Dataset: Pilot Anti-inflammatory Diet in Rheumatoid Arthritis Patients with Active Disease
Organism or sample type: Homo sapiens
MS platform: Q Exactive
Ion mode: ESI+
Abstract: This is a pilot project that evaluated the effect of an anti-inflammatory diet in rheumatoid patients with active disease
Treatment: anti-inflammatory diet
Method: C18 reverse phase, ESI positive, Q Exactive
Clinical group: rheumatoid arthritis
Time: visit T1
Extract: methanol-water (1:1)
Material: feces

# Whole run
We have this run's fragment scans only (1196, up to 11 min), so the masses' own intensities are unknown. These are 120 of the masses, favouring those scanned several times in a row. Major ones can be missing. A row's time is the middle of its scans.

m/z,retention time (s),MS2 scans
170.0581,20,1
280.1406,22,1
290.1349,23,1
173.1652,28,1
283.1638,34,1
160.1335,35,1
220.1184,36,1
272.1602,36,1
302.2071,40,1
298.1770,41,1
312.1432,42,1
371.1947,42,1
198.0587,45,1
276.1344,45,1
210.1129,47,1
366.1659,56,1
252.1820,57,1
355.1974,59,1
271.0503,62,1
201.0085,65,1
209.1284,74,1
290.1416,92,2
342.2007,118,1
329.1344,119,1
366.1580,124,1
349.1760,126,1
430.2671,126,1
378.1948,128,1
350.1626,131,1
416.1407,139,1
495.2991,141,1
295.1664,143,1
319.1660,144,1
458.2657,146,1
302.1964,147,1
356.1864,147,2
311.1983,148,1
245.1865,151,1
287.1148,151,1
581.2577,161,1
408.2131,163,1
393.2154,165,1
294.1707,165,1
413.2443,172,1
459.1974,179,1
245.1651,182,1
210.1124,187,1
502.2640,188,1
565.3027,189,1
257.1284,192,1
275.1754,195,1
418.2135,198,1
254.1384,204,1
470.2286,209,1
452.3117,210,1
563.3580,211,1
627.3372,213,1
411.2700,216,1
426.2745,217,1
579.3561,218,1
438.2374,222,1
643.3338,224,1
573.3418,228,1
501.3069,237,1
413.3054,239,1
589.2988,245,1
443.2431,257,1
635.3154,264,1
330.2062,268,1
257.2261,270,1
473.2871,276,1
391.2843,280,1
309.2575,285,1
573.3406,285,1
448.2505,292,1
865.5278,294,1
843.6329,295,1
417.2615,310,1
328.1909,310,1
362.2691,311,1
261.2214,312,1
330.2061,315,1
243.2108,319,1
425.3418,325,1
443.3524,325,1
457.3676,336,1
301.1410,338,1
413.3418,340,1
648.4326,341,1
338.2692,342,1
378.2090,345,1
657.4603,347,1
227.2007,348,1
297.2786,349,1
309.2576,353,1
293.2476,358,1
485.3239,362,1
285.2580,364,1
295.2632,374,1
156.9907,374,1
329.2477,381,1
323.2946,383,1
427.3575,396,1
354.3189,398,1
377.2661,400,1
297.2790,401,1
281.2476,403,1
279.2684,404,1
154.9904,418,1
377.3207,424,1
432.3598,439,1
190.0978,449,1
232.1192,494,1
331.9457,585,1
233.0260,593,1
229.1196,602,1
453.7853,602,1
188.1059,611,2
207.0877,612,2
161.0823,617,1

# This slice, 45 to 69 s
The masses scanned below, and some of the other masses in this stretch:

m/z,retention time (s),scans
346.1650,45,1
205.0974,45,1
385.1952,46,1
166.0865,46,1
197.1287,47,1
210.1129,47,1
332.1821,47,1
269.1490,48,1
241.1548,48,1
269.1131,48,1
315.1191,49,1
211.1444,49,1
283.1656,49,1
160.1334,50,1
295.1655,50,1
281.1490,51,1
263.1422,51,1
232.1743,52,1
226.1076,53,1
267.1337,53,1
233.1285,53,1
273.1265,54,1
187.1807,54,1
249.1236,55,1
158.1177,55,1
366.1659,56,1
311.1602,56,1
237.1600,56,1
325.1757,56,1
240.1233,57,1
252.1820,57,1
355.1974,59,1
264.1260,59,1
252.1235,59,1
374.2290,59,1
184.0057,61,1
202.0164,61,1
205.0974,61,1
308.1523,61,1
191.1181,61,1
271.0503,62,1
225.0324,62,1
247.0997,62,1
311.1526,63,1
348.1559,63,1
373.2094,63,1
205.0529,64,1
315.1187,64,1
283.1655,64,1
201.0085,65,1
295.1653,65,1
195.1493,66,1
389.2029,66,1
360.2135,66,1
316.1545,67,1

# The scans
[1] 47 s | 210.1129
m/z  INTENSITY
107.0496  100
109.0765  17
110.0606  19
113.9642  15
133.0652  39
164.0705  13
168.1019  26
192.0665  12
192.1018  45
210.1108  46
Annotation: C11H16NO3+; most likely C11H15NO3 as [M+H]+. No structure assigned. Confidence 0.72.
Peak assignments: 107.0496 C7H7O+ | 110.0606 C6H8NO+ | 133.0652 C9H9O+ (loss of C2H7NO2) | 164.0705 C9H10NO2+ (loss of C2H6O) | 168.1019 C9H14NO2+ (loss of C2H2O) | 192.1018 C11H14NO2+ (loss of H2O) | 210.1108 precursor

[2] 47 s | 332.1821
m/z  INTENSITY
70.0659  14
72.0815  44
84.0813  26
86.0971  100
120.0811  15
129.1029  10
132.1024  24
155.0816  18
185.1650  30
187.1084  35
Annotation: C14H26N3O6+; most likely C14H25N3O6 as [M+H]+. No structure assigned. Confidence 0.95.
Peak assignments: 70.0659 C4H8N+ | 72.0815 C4H10N+ | 84.0813 C5H10N+ | 86.0971 C5H12N+ | 120.0811 C8H10N+ | 129.1029 C6H13N2O+ | 132.1024 C6H14NO2+ | 155.0816 C7H11N2O2+ | 185.1650 C10H21N2O+ | 187.1084 C8H15N2O3+

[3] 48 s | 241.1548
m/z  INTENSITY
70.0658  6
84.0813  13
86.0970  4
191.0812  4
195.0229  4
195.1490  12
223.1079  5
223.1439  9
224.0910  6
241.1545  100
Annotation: Ion formula C12H21N2O3+; adduct and structure open. Confidence 0.98.
Peak assignments: 70.0658 C4H8N+ | 84.0813 C5H10N+ | 86.0970 C5H12N+ | 195.1490 C11H19N2O+ (loss of CH2O2) | 223.1439 C12H19N2O2+ (loss of H2O) | 241.1545 precursor

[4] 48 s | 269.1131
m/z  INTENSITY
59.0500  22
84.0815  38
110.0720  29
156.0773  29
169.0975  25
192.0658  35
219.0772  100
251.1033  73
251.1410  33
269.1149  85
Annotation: Ion formula C12H17N2O5+; adduct and structure open. Confidence 0.91.
Peak assignments: 59.0500 C3H7O+ | 84.0815 C5H10N+ | 169.0975 C8H13N2O2+ | 192.0658 C10H10NO3+ (loss of C2H7NO2) | 219.0772 C11H11N2O3+ | 251.1033 C12H15N2O4+ (loss of H2O) | 269.1149 precursor

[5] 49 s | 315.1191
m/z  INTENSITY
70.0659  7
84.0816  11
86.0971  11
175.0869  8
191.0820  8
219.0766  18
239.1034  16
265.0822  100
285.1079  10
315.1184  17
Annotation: C13H19N2O7+; most likely C13H18N2O7 as [M+H]+. No structure assigned. Confidence 0.96. Class: Carboxylic acids and derivatives.
Peak assignments: 70.0659 C4H8N+ | 84.0816 C5H10N+ | 86.0971 C5H12N+ | 175.0869 C10H11N2O+ | 191.0820 C10H11N2O2+ | 219.0766 C11H11N2O3+ | 239.1034 C11H15N2O4+ (loss of C2H4O3) | 265.0822 C12H13N2O5+ | 285.1079 C12H17N2O6+ (loss of CH2O) | 315.1184 precursor
Ranked candidates for C13H18N2O7 [M+H]+: COC1=C(NC(CO)C(=O)O)C=C(CO)CC1=NCC(=O)O (in silico): 11% | other: 89%

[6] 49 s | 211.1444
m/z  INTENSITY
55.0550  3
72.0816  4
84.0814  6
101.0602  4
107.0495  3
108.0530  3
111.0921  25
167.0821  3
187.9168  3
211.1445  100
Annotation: Ion formula C11H19N2O2+; adduct and structure open. Confidence 0.96.
Peak assignments: 55.0550 C4H7+ | 72.0816 C4H10N+ | 84.0814 C5H10N+ | 101.0602 C5H9O2+ | 107.0495 C7H7O+ | 111.0921 C6H11N2+ | 167.0821 C8H11N2O2+ (loss of C3H8) | 211.1445 precursor

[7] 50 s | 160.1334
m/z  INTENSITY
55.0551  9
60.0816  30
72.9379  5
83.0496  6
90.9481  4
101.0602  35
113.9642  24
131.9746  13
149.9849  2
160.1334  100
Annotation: Ion formula C8H18NO2+; adduct and structure open. Confidence 1.00.
Peak assignments: 55.0551 C4H7+ | 60.0816 C3H10N+ | 83.0496 C5H7O+ | 101.0602 C5H9O2+ (loss of C3H9N) | 160.1334 precursor

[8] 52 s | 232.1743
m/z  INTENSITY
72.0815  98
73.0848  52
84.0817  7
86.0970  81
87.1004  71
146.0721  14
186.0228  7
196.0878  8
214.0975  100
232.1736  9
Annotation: Ion formula C11H23N2O3+; adduct and structure open. The selected precursor is its M+1 isotope peak.

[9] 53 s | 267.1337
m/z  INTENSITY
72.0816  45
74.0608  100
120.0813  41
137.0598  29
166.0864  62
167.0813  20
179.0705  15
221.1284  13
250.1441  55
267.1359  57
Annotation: Likely H-Thr-Phe-OH, CC(O)C(N)C(=O)NC(Cc1ccccc1)C(=O)O or a close isomer (C13H18N2O4, [M+H]+). Confidence 0.81. Class: Carboxylic acids and derivatives.
Peak assignments: 72.0816 C4H10N+ | 74.0608 C3H8NO+ | 120.0813 C8H10N+ | 137.0598 C8H9O2+ | 166.0864 C9H12NO2+ | 167.0813 C8H11N2O2+ | 179.0705 C10H11O3+ (loss of C3H8N2O) | 221.1284 C12H17N2O2+ (loss of CH2O2) | 267.1359 precursor

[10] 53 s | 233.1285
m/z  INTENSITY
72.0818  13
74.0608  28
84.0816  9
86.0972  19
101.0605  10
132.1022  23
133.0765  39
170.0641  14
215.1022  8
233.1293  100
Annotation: Ion formula C13H17N2O2+; adduct and structure open. Confidence 0.96. Class: Carboxylic acids and derivatives. A better scan would help confirm this.
Peak assignments: 72.0818 C4H10N+ | 74.0608 C3H8NO+ | 84.0816 C5H10N+ | 86.0972 C5H12N+ | 101.0605 C5H9O2+ | 133.0765 C8H9N2+ | 233.1293 precursor

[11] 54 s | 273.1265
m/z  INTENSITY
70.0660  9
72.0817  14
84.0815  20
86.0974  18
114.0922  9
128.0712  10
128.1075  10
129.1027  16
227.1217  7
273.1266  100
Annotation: Best ion formula, uncertain: C12H21N2O3S+. Confidence 0.54.
Peak assignments: 70.0660 C4H8N+ | 72.0817 C4H10N+ | 84.0815 C5H10N+ | 86.0974 C5H12N+ | 114.0922 C6H12NO+ | 128.0712 C6H10NO2+ | 128.1075 C7H14NO+ | 129.1027 C6H13N2O+ | 227.1217 C11H19N2OS+ (loss of CH2O2) | 273.1266 precursor

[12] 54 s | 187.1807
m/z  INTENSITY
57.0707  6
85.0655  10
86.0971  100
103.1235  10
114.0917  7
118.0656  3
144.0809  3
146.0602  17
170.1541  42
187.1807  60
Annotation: C10H23N2O+; most likely C10H22N2O as [M+H]+. No structure assigned. Confidence 0.99. Class: Carboximidic acids and derivatives.
Peak assignments: 57.0707 C4H9+ | 85.0655 C5H9O+ | 86.0971 C5H12N+ | 103.1235 C5H15N2+ (loss of C5H8O) | 114.0917 C6H12NO+ (loss of C4H11N) | 170.1541 C10H20NO+ (loss of NH3) | 187.1807 precursor
Ranked candidates for C10H22N2O [M+H]+: C5:0 Cadaverine, CCCCC(=O)NCCCCCN (in silico): 8% | N-(5-aminopentyl)-3-methylbutanamide, CC(C)CC(=O)NCCCCCN (in silico): 4% | other: 88%

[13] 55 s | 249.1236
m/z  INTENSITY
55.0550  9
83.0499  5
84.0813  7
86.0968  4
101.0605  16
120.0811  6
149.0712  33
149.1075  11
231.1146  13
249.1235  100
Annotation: Elutes with scan 9, and the two masses fit one molecule, C13H18N2O4, as [M+H]+ there and [M+H-H2O]+ here. The ion is then C13H17N2O3+.
Peak assignments: 55.0550 C4H7+ | 83.0499 C5H7O+ | 84.0813 C5H10N+ | 86.0968 C5H12N+ | 101.0605 C5H9O2+ | 120.0811 C8H10N+ | 149.0712 C8H9N2O+ | 149.1075 C9H13N2+ | 249.1235 precursor

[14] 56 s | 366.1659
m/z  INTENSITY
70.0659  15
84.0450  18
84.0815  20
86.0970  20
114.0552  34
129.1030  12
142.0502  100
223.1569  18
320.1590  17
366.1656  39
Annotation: Formula only (level 4): C17H23N3O6, [M+H]+.
Peak assignments: 70.0659 C4H8N+ | 84.0450 C4H6NO+ | 84.0815 C5H10N+ | 86.0970 C5H12N+ | 114.0552 C5H8NO2+ | 129.1030 C6H13N2O+ | 142.0502 C6H8NO3+ | 223.1569 C13H21NO2+• | 366.1656 precursor

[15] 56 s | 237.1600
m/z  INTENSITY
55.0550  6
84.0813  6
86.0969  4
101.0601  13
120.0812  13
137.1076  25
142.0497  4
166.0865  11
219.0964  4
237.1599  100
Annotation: Best ion formula, uncertain: C13H21N2O2+. Confidence 0.82.
Peak assignments: 55.0550 C4H7+ | 84.0813 C5H10N+ | 86.0969 C5H12N+ | 101.0601 C5H9O2+ | 120.0812 C8H10N+ | 137.1076 C8H13N2+ | 166.0865 C9H12NO2+ (loss of C4H9N) | 237.1599 precursor

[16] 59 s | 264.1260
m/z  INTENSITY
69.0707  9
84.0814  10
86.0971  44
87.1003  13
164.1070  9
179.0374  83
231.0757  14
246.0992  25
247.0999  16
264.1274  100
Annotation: [M+H]+ of C14H18ClN3, probably Didesethyl Chloroquine, CC(CCCN)Nc1ccnc2cc(Cl)ccc12. Confidence 0.81. Class: Quinolines and derivatives.
Peak assignments: 69.0707 C5H9+ | 84.0814 C5H10N+ | 86.0971 C5H12N+ (piece *C(C)CCCN) | 179.0374 C9H8ClN2+ (piece *Nc1ccnc2cc(Cl)ccc12) | 247.0999 C14H16ClN2+ (loss of NH3) | 264.1274 precursor
Ranked candidates for C14H18ClN3 [M+H]+: Didesethyl Chloroquine, CC(CCCN)Nc1ccnc2cc(Cl)ccc12: 81% | other: 19%

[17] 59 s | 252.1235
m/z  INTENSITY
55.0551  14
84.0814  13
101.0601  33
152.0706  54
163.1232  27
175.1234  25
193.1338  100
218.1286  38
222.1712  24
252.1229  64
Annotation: Best ion formula, uncertain: C13H18NO4+. The call may need more than this one scan.

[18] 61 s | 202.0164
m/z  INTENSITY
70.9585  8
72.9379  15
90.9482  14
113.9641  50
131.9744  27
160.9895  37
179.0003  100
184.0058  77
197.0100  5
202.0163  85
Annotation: Reads as iron adduct ion (FeC6H12NO3+). Confidence 0.88.

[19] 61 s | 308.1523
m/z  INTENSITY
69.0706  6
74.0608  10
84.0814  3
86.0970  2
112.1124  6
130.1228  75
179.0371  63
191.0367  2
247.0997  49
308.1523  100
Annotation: C16H22ClN3O, seen as [M+H]+. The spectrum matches Cletoquine, CC(CCCNCCO)Nc1ccnc2cc(Cl)ccc12 (MSI level 2).
Peak assignments: 69.0706 C5H9+ | 74.0608 C3H8NO+ | 84.0814 C5H10N+ | 112.1124 C7H14N+ | 130.1228 C7H16NO+ (piece *C(C)CCCNCCO) | 179.0371 C9H8ClN2+ (piece *Nc1ccnc2cc(Cl)ccc12) | 191.0367 C10H8ClN2+ | 247.0997 C14H16ClN2+ (piece *CCCC(C)Nc1ccnc2cc(Cl)ccc12) | 308.1523 precursor

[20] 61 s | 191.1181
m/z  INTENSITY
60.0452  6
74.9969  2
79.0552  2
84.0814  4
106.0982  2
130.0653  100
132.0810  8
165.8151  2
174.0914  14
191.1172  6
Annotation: [M+H]+ of C11H14N2O, probably Tryptophanol, NC(CO)Cc1c[nH]c2ccccc12. Confidence 0.72. Class: Indoles and derivatives.
Peak assignments: 60.0452 C2H6NO+ | 84.0814 C5H10N+ | 130.0653 C9H8N+ indolylmethyl (quinolinium) | 132.0810 C9H10N+ (piece *Cc1c[nH]c2ccccc12) | 174.0914 C11H12NO+ (loss of NH3) | 191.1172 precursor
Ranked candidates for C11H14N2O [M+H]+: Tryptophanol, NC(CO)Cc1c[nH]c2ccccc12: 72% | other: 28%

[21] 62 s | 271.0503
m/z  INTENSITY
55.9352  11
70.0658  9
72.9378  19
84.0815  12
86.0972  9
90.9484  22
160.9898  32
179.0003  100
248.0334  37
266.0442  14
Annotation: Reads as iron adduct ion (FeC10H17NO4+). Confidence 0.86.

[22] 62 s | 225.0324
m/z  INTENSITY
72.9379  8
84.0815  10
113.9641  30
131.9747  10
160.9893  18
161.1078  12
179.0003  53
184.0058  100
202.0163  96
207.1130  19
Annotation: Reads as iron adduct ion (FeC8H13N2O2+). Confidence 0.86.

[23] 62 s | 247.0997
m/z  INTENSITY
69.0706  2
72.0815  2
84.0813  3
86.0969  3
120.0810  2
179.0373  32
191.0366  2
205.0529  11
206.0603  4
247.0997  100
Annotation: Appears at about the same time as scan 16, and the two masses fit one molecule, C14H18ClN3, as [M+H]+ there and [M+H-NH3]+ here. So this ion is probably C14H16ClN2+.
Peak assignments: 69.0706 C5H9+ | 72.0815 C4H10N+ | 84.0813 C5H10N+ | 86.0969 C5H12N+ | 120.0810 C8H10N+ | 179.0373 C9H8ClN2+ (loss of C5H8) | 205.0529 C11H10ClN2+ (loss of C3H6) | 206.0603 C11H11ClN2+• | 247.0997 precursor

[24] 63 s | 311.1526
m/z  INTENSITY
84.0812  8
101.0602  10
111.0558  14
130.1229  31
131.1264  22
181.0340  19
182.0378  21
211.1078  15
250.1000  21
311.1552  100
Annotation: By mass alone: 130.1229 C7H16NO+, 111.0558 C5H7N2O+, 101.0602 C5H9O2+, 84.0812 C5H10N+. Commonly read as 84.0812 (lysine or pipecolate immonium), though other structures fit. Formula: undetermined. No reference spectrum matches.

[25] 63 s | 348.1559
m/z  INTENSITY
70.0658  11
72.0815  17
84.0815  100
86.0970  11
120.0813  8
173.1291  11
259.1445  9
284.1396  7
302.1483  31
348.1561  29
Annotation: By mass alone: 173.1291 C8H17N2O2+, 120.0813 C8H10N+, 86.0970 C5H12N+, 84.0815 C5H10N+, 72.0815 C4H10N+, 70.0658 C4H8N+. Commonly read as 84.0815 (lysine or pipecolate immonium), though other structures fit. Formula: undetermined. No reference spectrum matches.

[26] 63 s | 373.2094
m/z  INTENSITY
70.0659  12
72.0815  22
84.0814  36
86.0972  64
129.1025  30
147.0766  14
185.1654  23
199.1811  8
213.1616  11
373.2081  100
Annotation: By mass alone: 147.0766 C5H11N2O3+, 129.1025 C6H13N2O+, 86.0972 C5H12N+, 84.0814 C5H10N+, 72.0815 C4H10N+, 70.0659 C4H8N+. Commonly read as 86.0972 (leucine or isoleucine immonium), 84.0814 (lysine or pipecolate immonium), 70.0659 (proline immonium), though other structures fit. Tentative formulas, best first: C14H34N2O7P+ 0.08. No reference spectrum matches.

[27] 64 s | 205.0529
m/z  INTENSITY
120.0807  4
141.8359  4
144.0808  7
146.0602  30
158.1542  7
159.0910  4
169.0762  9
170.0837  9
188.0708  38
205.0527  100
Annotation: Neutral losses: HCl to 169.0762. By mass alone: 144.0808 C10H10N+. Formula: undetermined. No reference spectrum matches.

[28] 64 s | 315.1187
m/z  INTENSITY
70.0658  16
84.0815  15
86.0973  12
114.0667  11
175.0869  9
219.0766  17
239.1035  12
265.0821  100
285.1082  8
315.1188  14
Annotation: C13H19N2O7+; most likely C13H18N2O7 as [M+H]+. No structure assigned. Confidence 0.93. Class: Carboxylic acids and derivatives.
Peak assignments: 70.0658 C4H8N+ | 84.0815 C5H10N+ | 86.0973 C5H12N+ | 175.0869 C10H11N2O+ | 219.0766 C11H11N2O3+ | 239.1035 C11H15N2O4+ (loss of C2H4O3) | 265.0821 C12H13N2O5+ | 285.1082 C12H17N2O6+ (loss of CH2O) | 315.1188 precursor
Ranked candidates for C13H18N2O7 [M+H]+: COC1=C(NC(CO)C(=O)O)C=C(CO)CC1=NCC(=O)O (in silico): 11% | other: 89%

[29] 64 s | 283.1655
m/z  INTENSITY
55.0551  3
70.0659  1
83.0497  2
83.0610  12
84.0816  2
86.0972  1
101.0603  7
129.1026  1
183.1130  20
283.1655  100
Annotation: Best ion formula, uncertain: C14H23N2O4+. Confidence 0.62.
Peak assignments: 55.0551 C4H7+ | 70.0659 C4H8N+ | 83.0497 C5H7O+ | 83.0610 C4H7N2+ | 84.0816 C5H10N+ | 86.0972 C5H12N+ | 101.0603 C5H9O2+ | 129.1026 C6H13N2O+ | 183.1130 C9H15N2O2+ | 283.1655 precursor
Ranked candidates for C14H23N2O4 [M]+: Cc1n(CCCCC(=O)O)cc[n+]1CCCCC(=O)O (in silico): 16% | other: 84%

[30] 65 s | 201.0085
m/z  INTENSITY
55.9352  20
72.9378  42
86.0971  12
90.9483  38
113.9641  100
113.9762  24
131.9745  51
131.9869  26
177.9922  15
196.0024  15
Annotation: Likely inorganic or metal-containing ion. Confidence 0.80.

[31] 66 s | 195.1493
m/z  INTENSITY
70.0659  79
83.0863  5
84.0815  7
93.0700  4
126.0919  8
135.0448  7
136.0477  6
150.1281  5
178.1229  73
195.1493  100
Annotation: Ion formula C11H19N2O+; adduct and structure open. Confidence 0.99.
Peak assignments: 70.0659 C4H8N+ | 83.0863 C6H11+ | 84.0815 C5H10N+ | 93.0700 C7H9+ | 126.0919 C7H12NO+ (loss of C4H7N) | 150.1281 C10H16N+ (loss of CH3NO) | 178.1229 C11H16NO+ (loss of NH3) | 195.1493 precursor

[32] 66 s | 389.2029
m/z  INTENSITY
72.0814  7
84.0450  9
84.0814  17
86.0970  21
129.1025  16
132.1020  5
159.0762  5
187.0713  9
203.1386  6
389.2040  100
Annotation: Best ion formula, uncertain: C16H29N4O7+. The call may need more than this one scan. Confidence 0.63.
Peak assignments: 72.0814 C4H10N+ | 84.0450 C4H6NO+ | 84.0814 C5H10N+ | 86.0970 C5H12N+ | 129.1025 C6H13N2O+ | 132.1020 C6H14NO2+ | 159.0762 C6H11N2O3+ | 187.0713 C7H11N2O4+ | 389.2040 precursor

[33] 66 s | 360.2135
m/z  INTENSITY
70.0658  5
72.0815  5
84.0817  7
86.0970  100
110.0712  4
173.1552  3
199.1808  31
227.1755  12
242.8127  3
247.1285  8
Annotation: C16H30N3O6+; most likely C16H29N3O6 as [M+H]+. No structure assigned. Confidence 0.99.
Peak assignments: 70.0658 C4H8N+ | 72.0815 C4H10N+ | 84.0817 C5H10N+ | 86.0970 C5H12N+ | 199.1808 C11H23N2O+ | 227.1755 C12H23N2O2+
Ranked candidates for C16H29N3O6 [M+H]+: Ile-Ile-Asp, CCC(C)C(N)C(=O)NC(C(=O)NC(CC(=O)O)C(=O)O)C(C)CC: 11% | Ile-Leu-Asp, CCC(C)C(N)C(=O)NC(CC(C)C)C(=O)NC(CC(=O)O)C(=O)O: 9% | Leu-Ile-Asp, CCC(C)C(NC(=O)C(N)CC(C)C)C(=O)NC(CC(=O)O)C(=O)O: 8% | Leu-Leu-Asp, CC(C)CC(N)C(=O)NC(CC(C)C)C(=O)NC(CC(=O)O)C(=O)O: 6% | other: 66%

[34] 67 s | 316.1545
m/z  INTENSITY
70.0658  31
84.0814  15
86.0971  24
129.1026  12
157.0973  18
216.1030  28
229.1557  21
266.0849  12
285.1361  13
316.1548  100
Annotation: Tentative formulas, best first: C18H22NO4+ 0.75. If C18H22NO4+: peaks explained: 216.1030 C13H14NO2+, 86.0971 C5H12N+, 84.0814 C5H10N+, 70.0658 C4H8N+. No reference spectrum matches.

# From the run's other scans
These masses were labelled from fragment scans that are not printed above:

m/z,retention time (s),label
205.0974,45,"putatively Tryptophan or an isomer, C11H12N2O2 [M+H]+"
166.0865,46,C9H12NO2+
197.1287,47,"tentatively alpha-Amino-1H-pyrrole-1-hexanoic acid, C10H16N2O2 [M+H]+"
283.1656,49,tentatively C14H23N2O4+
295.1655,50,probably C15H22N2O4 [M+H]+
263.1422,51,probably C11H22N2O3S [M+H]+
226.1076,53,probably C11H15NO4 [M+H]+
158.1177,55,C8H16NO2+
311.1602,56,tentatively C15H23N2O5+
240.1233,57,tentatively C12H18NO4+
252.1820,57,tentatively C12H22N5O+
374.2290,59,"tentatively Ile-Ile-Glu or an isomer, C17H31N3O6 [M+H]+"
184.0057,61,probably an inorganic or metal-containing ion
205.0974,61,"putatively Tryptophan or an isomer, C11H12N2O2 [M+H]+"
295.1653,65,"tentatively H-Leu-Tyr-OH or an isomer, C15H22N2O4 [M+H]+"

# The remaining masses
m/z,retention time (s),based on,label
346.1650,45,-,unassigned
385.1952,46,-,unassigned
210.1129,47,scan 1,probably C11H15NO3 [M+H]+
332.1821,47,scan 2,probably C14H25N3O6 [M+H]+
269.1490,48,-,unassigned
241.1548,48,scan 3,C12H21N2O3+
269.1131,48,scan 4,C12H17N2O5+
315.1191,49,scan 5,probably C13H18N2O7 [M+H]+
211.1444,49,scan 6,C11H19N2O2+
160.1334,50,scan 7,C8H18NO2+
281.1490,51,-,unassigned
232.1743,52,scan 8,perhaps an isotope peak of C11H23N2O3+
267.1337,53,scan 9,"likely H-Thr-Phe-OH or an isomer, C13H18N2O4 [M+H]+"
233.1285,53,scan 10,probably C13H17N2O2+
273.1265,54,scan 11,tentatively C12H21N2O3S+
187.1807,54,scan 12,probably C10H22N2O [M+H]+
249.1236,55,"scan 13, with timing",probably [M+H-H2O]+ of the molecule that gives 267.1337 (likely H-Thr-Phe-OH or an isomer)
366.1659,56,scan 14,probably C17H23N3O6 [M+H]+
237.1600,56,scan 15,tentatively C13H21N2O2+
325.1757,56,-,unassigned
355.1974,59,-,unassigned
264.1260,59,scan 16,"likely Didesethyl Chloroquine, C14H18ClN3 [M+H]+"
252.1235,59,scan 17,tentatively C13H18NO4+
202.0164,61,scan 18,probably an iron adduct ion
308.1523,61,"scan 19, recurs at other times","putatively Cletoquine, C16H22ClN3O [M+H]+ (perhaps background, or a peak's tail)"
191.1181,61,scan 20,"likely Tryptophanol, C11H14N2O [M+H]+"
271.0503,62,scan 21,probably an iron adduct ion
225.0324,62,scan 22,probably an iron adduct ion
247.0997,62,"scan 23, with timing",probably [M+H-NH3]+ of the molecule that gives 264.1260 (likely Didesethyl Chloroquine)
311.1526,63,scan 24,unassigned
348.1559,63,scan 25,unassigned
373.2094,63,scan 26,unassigned
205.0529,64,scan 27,unassigned
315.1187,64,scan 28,probably C13H18N2O7 [M+H]+
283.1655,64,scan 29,tentatively C14H23N2O4+
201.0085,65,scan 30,probably an inorganic or metal-containing ion
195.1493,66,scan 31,C11H19N2O+
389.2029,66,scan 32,tentatively C16H29N4O7+
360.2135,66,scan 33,probably C16H29N3O6 [M+H]+
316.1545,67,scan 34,unassigned

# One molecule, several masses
- At 53 s, 2 masses probably come from one molecule, likely H-Thr-Phe-OH or an isomer (C13H18N2O4): 267.1337 [M+H]+ and 249.1236 [M+H-H2O]+.
- At 59 s, 2 masses probably come from one molecule, likely Didesethyl Chloroquine (C14H18ClN3): 264.1260 [M+H]+ and 247.0997 [M+H-NH3]+.